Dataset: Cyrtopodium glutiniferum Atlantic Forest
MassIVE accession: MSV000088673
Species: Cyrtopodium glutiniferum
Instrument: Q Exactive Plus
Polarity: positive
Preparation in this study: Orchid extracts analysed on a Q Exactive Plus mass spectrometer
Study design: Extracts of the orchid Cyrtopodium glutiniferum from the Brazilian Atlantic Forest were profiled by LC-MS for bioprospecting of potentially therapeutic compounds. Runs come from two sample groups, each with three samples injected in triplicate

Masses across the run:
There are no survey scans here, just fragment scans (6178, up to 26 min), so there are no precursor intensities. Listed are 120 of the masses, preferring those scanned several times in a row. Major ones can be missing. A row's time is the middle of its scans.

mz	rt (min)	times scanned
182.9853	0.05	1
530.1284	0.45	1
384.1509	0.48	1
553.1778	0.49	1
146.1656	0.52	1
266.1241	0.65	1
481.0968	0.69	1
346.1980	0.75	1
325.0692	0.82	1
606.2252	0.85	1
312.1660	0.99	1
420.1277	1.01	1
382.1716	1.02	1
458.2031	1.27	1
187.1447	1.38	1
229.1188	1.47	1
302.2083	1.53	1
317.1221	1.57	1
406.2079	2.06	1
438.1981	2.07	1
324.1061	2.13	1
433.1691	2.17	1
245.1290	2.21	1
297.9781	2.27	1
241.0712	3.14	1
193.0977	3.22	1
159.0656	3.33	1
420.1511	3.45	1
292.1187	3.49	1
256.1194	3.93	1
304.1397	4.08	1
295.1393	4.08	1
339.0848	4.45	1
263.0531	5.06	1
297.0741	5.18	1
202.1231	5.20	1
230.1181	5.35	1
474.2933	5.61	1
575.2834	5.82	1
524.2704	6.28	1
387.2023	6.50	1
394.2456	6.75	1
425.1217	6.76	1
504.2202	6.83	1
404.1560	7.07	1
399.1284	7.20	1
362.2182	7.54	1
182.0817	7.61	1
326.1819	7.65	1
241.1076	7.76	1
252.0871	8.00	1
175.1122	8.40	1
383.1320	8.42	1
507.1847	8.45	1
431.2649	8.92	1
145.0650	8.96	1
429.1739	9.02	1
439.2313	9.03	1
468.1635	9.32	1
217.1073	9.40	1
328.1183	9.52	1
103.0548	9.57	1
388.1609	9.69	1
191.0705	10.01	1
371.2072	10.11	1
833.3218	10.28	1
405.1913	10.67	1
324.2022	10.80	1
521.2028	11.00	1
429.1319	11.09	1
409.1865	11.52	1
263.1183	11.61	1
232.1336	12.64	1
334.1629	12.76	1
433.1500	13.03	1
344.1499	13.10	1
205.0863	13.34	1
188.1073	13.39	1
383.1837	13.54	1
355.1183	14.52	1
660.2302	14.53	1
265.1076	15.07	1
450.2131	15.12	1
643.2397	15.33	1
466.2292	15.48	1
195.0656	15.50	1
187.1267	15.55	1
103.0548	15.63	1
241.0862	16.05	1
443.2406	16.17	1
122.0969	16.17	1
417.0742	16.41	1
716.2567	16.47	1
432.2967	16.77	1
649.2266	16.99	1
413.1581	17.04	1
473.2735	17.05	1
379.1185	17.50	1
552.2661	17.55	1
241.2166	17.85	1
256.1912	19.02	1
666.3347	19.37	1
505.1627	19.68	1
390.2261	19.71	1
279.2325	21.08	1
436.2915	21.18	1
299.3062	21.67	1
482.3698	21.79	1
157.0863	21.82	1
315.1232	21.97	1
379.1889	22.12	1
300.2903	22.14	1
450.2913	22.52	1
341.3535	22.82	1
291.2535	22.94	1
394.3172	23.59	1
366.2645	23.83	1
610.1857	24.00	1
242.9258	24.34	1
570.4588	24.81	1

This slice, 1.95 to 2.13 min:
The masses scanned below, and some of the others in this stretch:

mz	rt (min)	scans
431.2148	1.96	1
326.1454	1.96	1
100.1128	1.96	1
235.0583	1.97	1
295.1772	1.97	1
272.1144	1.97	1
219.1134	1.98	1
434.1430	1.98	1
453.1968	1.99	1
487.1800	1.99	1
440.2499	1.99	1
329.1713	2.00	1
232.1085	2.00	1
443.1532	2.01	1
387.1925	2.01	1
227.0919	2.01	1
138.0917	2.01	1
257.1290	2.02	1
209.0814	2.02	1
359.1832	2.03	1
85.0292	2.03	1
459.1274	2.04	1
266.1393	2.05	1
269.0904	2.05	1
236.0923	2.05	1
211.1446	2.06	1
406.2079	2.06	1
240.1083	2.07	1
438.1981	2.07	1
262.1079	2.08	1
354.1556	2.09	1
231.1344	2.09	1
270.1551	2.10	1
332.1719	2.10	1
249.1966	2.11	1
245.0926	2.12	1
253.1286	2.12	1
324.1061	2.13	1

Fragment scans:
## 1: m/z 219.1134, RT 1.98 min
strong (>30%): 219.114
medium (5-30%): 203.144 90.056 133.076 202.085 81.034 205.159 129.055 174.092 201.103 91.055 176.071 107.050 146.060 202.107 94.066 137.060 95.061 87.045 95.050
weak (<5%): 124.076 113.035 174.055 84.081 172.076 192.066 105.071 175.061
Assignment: The ion is C12H15N2O2+.
Peak assignments:
  81.034 C5H5O+
  84.081 C5H10N+
  87.045 C4H7O2+
  90.056 C3H8NO2+
  91.055 C7H7+
  94.066 C6H8N+
  95.050 C6H7O+
  95.061 C5H7N2+
  105.071 C8H9+
  107.050 C7H7O+
  113.035 C4H5N2O2+
  124.076 C7H10NO+
  133.076 C8H9N2+
  137.060 C8H9O2+
  146.060 C9H8NO+
  172.076 C11H10NO+
  174.055 C10H8NO2+
  174.092 C11H12NO+
  176.071 C10H10NO2+
  201.103 C12H13N2O+
  219.114 C12H15N2O2+ precursor

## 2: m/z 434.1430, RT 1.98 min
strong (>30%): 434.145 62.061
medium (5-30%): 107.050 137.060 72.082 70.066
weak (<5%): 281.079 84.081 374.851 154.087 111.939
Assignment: Small ions: 107.050 C7H7O+, 84.081 C5H10N+, 72.082 C4H10N+, 70.066 C4H8N+. Formula: undetermined. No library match.

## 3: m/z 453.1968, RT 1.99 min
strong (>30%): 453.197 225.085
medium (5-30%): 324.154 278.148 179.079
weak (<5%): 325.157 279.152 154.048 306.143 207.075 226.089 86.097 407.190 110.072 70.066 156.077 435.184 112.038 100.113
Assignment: Ion C18H30N4NaO8+, likely [M+Na]+ of C18H30N4O8; structure open.
Peak assignments:
  86.097 C5H12N+
  154.048 C5H9NNaO3+
  207.075 C8H12N2NaO3+
  225.085 C8H14N2NaO4+
  278.148 C12H21N3NaO3+
  306.143 C13H21N3NaO4+
  324.154 C13H23N3NaO5+
  453.197 C18H30N4NaO8+ precursor

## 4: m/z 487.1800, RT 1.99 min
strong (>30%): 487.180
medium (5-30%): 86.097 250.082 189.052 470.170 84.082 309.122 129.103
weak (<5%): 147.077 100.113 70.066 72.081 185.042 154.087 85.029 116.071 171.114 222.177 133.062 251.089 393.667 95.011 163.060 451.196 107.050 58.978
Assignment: Small ions: 171.114 C8H15N2O2+, 154.087 C8H12NO2+, 147.077 C5H11N2O3+, 129.103 C6H13N2O+, 116.071 C5H10NO2+, 107.050 C7H7O+, 100.113 C6H14N+, 86.097 C5H12N+, 85.029 C4H5O2+, 84.082 C5H10N+, 72.081 C4H10N+, 70.066 C4H8N+. Commonly read as 86.097 (leucine or isoleucine immonium), 84.082 (lysine or pipecolate immonium), 70.066 (proline immonium), though other structures fit. Formula: undetermined. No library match.

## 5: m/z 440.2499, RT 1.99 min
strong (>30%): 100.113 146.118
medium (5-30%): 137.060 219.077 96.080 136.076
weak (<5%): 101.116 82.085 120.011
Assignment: Small ions: 146.118 C7H16NO2+, 136.076 C8H10NO+, 100.113 C6H14N+. Tentative formulas, best first: C19H38NO10+ 0.84. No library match.

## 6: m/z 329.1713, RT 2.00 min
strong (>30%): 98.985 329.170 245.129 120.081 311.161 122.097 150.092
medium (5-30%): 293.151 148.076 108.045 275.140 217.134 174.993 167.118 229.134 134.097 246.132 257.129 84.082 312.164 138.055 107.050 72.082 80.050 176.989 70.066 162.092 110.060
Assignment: Mass differences fit H2O to 311.161, 2 H2O to 293.151, 3 H2O to 275.140, C6H10O5 to 167.118. Small ions: 167.118 C9H15N2O+, 162.092 C10H12NO+, 150.092 C9H12NO+, 134.097 C9H12N+, 122.097 C8H12N+, 120.081 C8H10N+, 110.060 C6H8NO+, 108.045 C6H6NO+, 107.050 C7H7O+, 84.082 C5H10N+, 80.050 C5H6N+, 70.066 C4H8N+. Commonly read as 120.081 (phenylalanine immonium), though other structures fit. Formula: undetermined. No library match.

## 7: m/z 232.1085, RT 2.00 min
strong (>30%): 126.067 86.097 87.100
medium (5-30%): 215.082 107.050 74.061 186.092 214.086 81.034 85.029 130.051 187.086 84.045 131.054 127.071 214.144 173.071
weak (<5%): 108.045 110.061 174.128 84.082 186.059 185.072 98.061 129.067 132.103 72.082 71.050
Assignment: Ion C12H14N3O2+, likely [M+H]+ of C12H13N3O2; structure open.
Peak assignments:
  74.061 C3H8NO+
  81.034 C5H5O+
  84.045 C4H6NO+
  85.029 C4H5O2+
  107.050 C7H7O+
  108.045 C6H6NO+
  126.067 C5H8N3O+
  173.071 C10H9N2O+
  215.082 C12H11N2O2+

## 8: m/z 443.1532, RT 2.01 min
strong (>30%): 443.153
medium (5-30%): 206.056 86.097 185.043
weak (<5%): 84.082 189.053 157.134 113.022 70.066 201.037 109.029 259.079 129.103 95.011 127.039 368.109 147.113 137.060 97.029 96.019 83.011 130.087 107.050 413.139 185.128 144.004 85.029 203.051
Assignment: Tentative formulas, best first: C16H23N6O9+ 0.52. Top candidate: [M+H]+ of C16H22N6O9. If C16H23N6O9+: peaks explained: 203.051 C3H11N2O8+, 189.053 C7H5N6O+, 157.134 C8H17N2O+, 147.113 C6H15N2O2+, 144.004 C3H2N3O4+, 137.060 C8H9O2+, 130.087 C6H12NO2+, 129.103 C6H13N2O+, 127.039 C6H7O3+, 109.029 C6H5O2+, 107.050 C7H7O+, 97.029 C5H5O2+, 96.019 C3H2N3O+, 86.097 C5H12N+, 85.029 C4H5O2+, 84.082 C5H10N+, 70.066 C4H8N+. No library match.

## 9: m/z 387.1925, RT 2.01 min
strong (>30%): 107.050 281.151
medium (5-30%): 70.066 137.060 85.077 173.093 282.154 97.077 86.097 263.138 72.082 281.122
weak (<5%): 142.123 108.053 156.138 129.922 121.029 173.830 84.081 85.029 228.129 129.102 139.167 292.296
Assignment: Tentative formulas, best first: C21H27N2O5+ 0.68. Top candidate: [M+H]+ of C21H26N2O5. If C21H27N2O5+: fragment formulas: 281.151 C14H21N2O4+, 173.093 C7H13N2O3+, 156.138 C9H18NO+, 142.123 C8H16NO+, 137.060 C8H9O2+, 107.050 C7H7O+, 97.077 C5H9N2+, 86.097 C5H12N+, 85.077 C4H9N2+, 72.082 C4H10N+, 70.066 C4H8N+. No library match.

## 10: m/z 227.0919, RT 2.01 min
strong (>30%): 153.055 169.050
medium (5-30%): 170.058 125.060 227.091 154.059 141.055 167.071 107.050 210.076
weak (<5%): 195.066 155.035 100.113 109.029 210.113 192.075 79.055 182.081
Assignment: [M+H]+ of C11H14O5; a weak lead is 2,6-dimethoxy-1-acetonylquinol, COC1=CC(=O)C=C(OC)C1(O)CC(C)=O or something close to it.
Candidates for C11H14O5 [M+H]+, with the chance of each:
  2,6-dimethoxy-1-acetonylquinol, COC1=CC(=O)C=C(OC)C1(O)CC(C)=O (0.28)
  (2'-oxodelitpyrone A, CCC(=O)C(O)c1c(OC)cc(=O)oc1C (0.03)
  something else (0.69)
Peak assignments:
  107.050 C7H7O+
  109.029 C6H5O2+
  125.060 C7H9O2+
  141.055 C7H9O3+
  153.055 C8H9O3+
  155.035 C7H7O4+
  167.071 C9H11O3+
  169.050 C8H9O4+
  170.058 C8H10O4+•
  195.066 C10H11O4+
  227.091 C11H15O5+ precursor

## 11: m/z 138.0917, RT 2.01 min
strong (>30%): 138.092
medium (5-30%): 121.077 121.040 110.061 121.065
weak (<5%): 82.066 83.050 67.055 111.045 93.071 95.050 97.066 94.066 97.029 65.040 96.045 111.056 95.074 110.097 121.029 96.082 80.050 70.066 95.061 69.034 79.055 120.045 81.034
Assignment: The ion is C8H12NO+.
Peak assignments:
  65.040 C5H5+
  67.055 C5H7+
  69.034 C4H5O+
  70.066 C4H8N+
  79.055 C6H7+
  80.050 C5H6N+
  81.034 C5H5O+
  82.066 C5H8N+
  83.050 C5H7O+
  93.071 C7H9+
  94.066 C6H8N+
  95.050 C6H7O+
  96.045 C5H6NO+
  96.082 C6H10N+
  97.066 C6H9O+
  110.061 C6H8NO+
  110.097 C7H12N+
  121.065 C8H9O+
  138.092 C8H12NO+ precursor

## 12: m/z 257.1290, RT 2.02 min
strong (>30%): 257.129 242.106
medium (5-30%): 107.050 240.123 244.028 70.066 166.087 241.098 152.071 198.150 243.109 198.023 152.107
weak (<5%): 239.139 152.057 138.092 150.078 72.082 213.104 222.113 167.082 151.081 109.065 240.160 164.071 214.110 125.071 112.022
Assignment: The ion is C15H17N2O2+.
Peak assignments:
  70.066 C4H8N+
  72.082 C4H10N+
  107.050 C7H7O+
  109.065 C7H9O+
  125.071 C6H9N2O+
  138.092 C8H12NO+
  152.071 C8H10NO2+
  152.107 C9H14NO+
  164.071 C9H10NO2+
  166.087 C9H12NO2+
  167.082 C8H11N2O2+
  213.104 C13H13N2O+
  241.098 C14H13N2O2+
  242.106 C14H14N2O2+•
  257.129 C15H17N2O2+ precursor

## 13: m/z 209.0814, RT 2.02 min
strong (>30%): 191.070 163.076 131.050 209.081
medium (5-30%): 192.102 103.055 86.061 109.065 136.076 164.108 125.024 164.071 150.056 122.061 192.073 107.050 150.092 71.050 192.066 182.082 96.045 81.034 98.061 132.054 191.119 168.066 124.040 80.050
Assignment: Ion formula probably C11H13O4+. This ion alone may not settle the call.

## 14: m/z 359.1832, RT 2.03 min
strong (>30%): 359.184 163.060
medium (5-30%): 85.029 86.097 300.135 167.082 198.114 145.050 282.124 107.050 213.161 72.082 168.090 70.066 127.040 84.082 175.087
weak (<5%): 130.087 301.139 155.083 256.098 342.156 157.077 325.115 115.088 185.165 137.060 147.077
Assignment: Small ions: 167.082 C8H11N2O2+, 157.077 C10H9N2+, 147.077 C5H11N2O3+, 137.060 C8H9O2+, 130.087 C6H12NO2+, 127.040 C6H7O3+, 115.088 C5H11N2O+, 107.050 C7H7O+, 86.097 C5H12N+, 85.029 C4H5O2+, 84.082 C5H10N+, 72.082 C4H10N+, 70.066 C4H8N+. Commonly read as 86.097 (leucine or isoleucine immonium), 84.082 (lysine or pipecolate immonium), 70.066 (proline immonium), though other structures fit. Formula: undetermined. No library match.

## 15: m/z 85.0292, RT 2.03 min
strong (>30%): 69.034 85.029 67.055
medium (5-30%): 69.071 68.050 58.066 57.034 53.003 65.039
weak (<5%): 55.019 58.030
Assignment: Ion formula probably C4H5O2+.

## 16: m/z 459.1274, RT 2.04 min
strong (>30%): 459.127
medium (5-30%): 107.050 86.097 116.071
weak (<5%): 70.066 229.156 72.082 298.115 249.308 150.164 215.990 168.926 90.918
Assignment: Small ions: 116.071 C5H10NO2+, 107.050 C7H7O+, 86.097 C5H12N+, 72.082 C4H10N+, 70.066 C4H8N+. Commonly read as 86.097 (leucine or isoleucine immonium), 70.066 (proline immonium), though other structures fit. Formula: undetermined. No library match.

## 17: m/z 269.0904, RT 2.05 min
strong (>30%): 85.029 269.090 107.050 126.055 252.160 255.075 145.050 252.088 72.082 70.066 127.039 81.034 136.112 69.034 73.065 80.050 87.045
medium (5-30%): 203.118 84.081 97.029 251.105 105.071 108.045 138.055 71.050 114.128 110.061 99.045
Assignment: Small ions: 138.055 C7H8NO2+, 127.039 C6H7O3+, 126.055 C6H8NO2+, 114.128 C7H16N+, 110.061 C6H8NO+, 108.045 C6H6NO+, 107.050 C7H7O+, 105.071 C8H9+, 99.045 C5H7O2+, 97.029 C5H5O2+, 87.045 C4H7O2+, 85.029 C4H5O2+, 84.081 C5H10N+, 81.034 C5H5O+, 80.050 C5H6N+, 73.065 C4H9O+, 72.082 C4H10N+, 71.050 C4H7O+, 70.066 C4H8N+, 69.034 C4H5O+. Commonly read as 84.081 (lysine or pipecolate immonium), 70.066 (proline immonium), though other structures fit. Formula: undetermined. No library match.

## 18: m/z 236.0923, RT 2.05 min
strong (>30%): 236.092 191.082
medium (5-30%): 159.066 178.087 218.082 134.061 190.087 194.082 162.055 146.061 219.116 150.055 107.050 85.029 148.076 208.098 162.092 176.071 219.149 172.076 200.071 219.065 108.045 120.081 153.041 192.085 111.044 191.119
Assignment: The ion is C12H14NO4+.
Peak assignments:
  85.029 C4H5O2+
  107.050 C7H7O+
  108.045 C6H6NO+
  111.044 C6H7O2+
  120.081 C8H10N+
  134.061 C8H8NO+
  146.061 C9H8NO+
  148.076 C9H10NO+
  150.055 C8H8NO2+
  159.066 C7H11O4+
  162.092 C10H12NO+
  172.076 C11H10NO+
  176.071 C10H10NO2+
  178.087 C10H12NO2+
  190.087 C11H12NO2+
  194.082 C10H12NO3+
  200.071 C12H10NO2+
  208.098 C11H14NO3+
  218.082 C12H12NO3+
  236.092 C12H14NO4+ precursor

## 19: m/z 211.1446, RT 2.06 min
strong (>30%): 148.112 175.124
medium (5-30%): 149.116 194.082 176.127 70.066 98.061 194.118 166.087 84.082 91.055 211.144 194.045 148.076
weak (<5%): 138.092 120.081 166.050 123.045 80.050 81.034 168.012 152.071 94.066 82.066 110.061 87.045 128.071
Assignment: The ion is C11H19N2O2+.
Peak assignments:
  70.066 C4H8N+
  80.050 C5H6N+
  84.082 C5H10N+
  91.055 C7H7+
  98.061 C5H8NO+
  120.081 C8H10N+
  123.045 C7H7O2+
  138.092 C8H12NO+
  148.076 C9H10NO+
  148.112 C10H14N+
  166.087 C9H12NO2+
  175.124 C11H15N2+
  194.118 C11H16NO2+
  211.144 C11H19N2O2+ precursor

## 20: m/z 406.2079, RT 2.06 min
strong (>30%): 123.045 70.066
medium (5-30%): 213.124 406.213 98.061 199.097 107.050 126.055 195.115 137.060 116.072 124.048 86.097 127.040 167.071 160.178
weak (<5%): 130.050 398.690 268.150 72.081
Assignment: Small ions: 127.040 C6H7O3+, 126.055 C6H8NO2+, 123.045 C7H7O2+, 116.072 C5H10NO2+, 107.050 C7H7O+, 98.061 C5H8NO+, 86.097 C5H12N+, 70.066 C4H8N+. Commonly read as 70.066 (proline immonium), though other structures fit. Formula: undetermined. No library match.

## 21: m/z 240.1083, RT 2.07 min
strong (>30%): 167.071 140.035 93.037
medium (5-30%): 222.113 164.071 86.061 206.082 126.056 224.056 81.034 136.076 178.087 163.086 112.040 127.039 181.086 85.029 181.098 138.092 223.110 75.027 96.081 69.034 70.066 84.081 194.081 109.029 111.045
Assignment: Small ions: 86.061 C4H8NO+, 70.066 C4H8N+. Formula: undetermined. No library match.

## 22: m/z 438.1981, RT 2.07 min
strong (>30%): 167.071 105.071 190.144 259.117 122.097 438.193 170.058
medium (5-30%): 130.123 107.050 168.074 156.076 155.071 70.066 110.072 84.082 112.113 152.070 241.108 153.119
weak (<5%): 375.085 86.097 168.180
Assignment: The ion is C18H32NO11+. This scan alone may not settle the call.
Peak assignments:
  105.071 C8H9+
  107.050 C7H7O+
  155.071 C8H11O3+
  167.071 C9H11O3+
  170.058 C8H10O4+•
  190.144 C9H20NO3+
  241.108 C12H17O5+

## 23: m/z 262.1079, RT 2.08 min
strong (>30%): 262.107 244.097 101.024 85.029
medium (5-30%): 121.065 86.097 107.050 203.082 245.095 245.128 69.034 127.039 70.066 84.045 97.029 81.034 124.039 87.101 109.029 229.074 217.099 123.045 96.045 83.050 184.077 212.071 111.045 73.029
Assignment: Mass differences fit H2O to 244.097. Small ions: 127.039 C6H7O3+, 123.045 C7H7O2+, 121.065 C8H9O+, 111.045 C6H7O2+, 109.029 C6H5O2+, 107.050 C7H7O+, 101.024 C4H5O3+, 97.029 C5H5O2+, 96.045 C5H6NO+, 85.029 C4H5O2+, 84.045 C4H6NO+, 83.050 C5H7O+, 81.034 C5H5O+, 73.029 C3H5O2+, 70.066 C4H8N+, 69.034 C4H5O+. Commonly read as 84.045 (glutamate or glutamine fragment), 70.066 (proline immonium), though other structures fit. Formula: undetermined. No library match.

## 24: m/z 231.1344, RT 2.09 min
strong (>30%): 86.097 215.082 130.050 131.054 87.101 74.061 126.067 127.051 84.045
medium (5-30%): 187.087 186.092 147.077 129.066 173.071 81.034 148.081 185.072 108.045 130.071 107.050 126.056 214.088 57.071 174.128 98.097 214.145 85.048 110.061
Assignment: [M+H]+ of C10H18N2O4; a weak lead is valerylglutamine, CCCCC(=O)NC(CCC(N)=O)C(=O)O or something close to it. Class: Carboxylic acids and derivatives.
Peak assignments:
  57.071 C4H9+
  74.061 C3H8NO+
  81.034 C5H5O+
  84.045 C4H6NO+
  86.097 C5H12N+
  98.097 C6H12N+
  107.050 C7H7O+
  108.045 C6H6NO+
  110.061 C6H8NO+
  126.056 C6H8NO2+
  127.051 C5H7N2O2+
  129.066 C5H9N2O2+
  130.050 C5H8NO3+
  147.077 C5H11N2O3+

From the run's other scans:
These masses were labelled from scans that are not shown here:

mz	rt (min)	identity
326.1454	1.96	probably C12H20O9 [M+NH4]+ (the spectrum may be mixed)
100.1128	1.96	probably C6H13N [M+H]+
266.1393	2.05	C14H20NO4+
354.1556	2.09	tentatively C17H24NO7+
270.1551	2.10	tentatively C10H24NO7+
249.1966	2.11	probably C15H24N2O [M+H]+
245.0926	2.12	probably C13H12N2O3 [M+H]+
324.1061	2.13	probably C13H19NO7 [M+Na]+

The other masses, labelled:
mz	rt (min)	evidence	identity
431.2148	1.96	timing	probably [M+H]+ of the molecule that gives 453.1968 (C18H30N4O8)
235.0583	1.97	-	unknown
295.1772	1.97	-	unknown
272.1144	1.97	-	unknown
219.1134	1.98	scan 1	C12H15N2O2+
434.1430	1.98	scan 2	unknown
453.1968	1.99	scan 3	probably C18H30N4O8 [M+Na]+
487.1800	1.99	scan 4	unknown
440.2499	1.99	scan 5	unknown
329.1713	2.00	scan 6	unknown
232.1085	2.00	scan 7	probably C12H13N3O2 [M+H]+
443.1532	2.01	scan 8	unknown
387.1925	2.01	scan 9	unknown
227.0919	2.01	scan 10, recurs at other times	tentatively 2,6-dimethoxy-1-acetonylquinol or an isomer, C11H14O5 [M+H]+ (perhaps background, or a peak's tail)
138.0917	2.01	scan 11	C8H12NO+
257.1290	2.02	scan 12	C15H17N2O2+
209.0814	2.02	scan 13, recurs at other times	tentatively C11H13O4+ (perhaps background, or a peak's tail)
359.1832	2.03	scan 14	unknown
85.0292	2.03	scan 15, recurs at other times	tentatively C4H5O2+ (perhaps background, or a peak's tail)
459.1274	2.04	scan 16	unknown
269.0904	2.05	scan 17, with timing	probably [M+K]+ of the molecule that gives 231.1344 (tentatively valerylglutamine or an isomer)
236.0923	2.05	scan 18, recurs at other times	C12H14NO4+ (perhaps background, or a peak's tail)
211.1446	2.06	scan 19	C11H19N2O2+
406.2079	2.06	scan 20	unknown
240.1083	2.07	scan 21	unknown
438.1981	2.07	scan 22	probably C18H32NO11+
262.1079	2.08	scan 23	unknown
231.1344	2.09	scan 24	tentatively valerylglutamine or an isomer, C10H18N2O4 [M+H]+
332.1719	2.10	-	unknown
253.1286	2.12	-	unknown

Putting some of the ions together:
- At 1.99 min, 2 masses probably come from one molecule, C18H30N4O8: 453.1968 [M+Na]+ and 431.2148 [M+H]+.
- At 2.09 min, 2 masses probably come from one molecule, tentatively valerylglutamine or an isomer (C10H18N2O4): 231.1344 [M+H]+ and 269.0904 [M+K]+.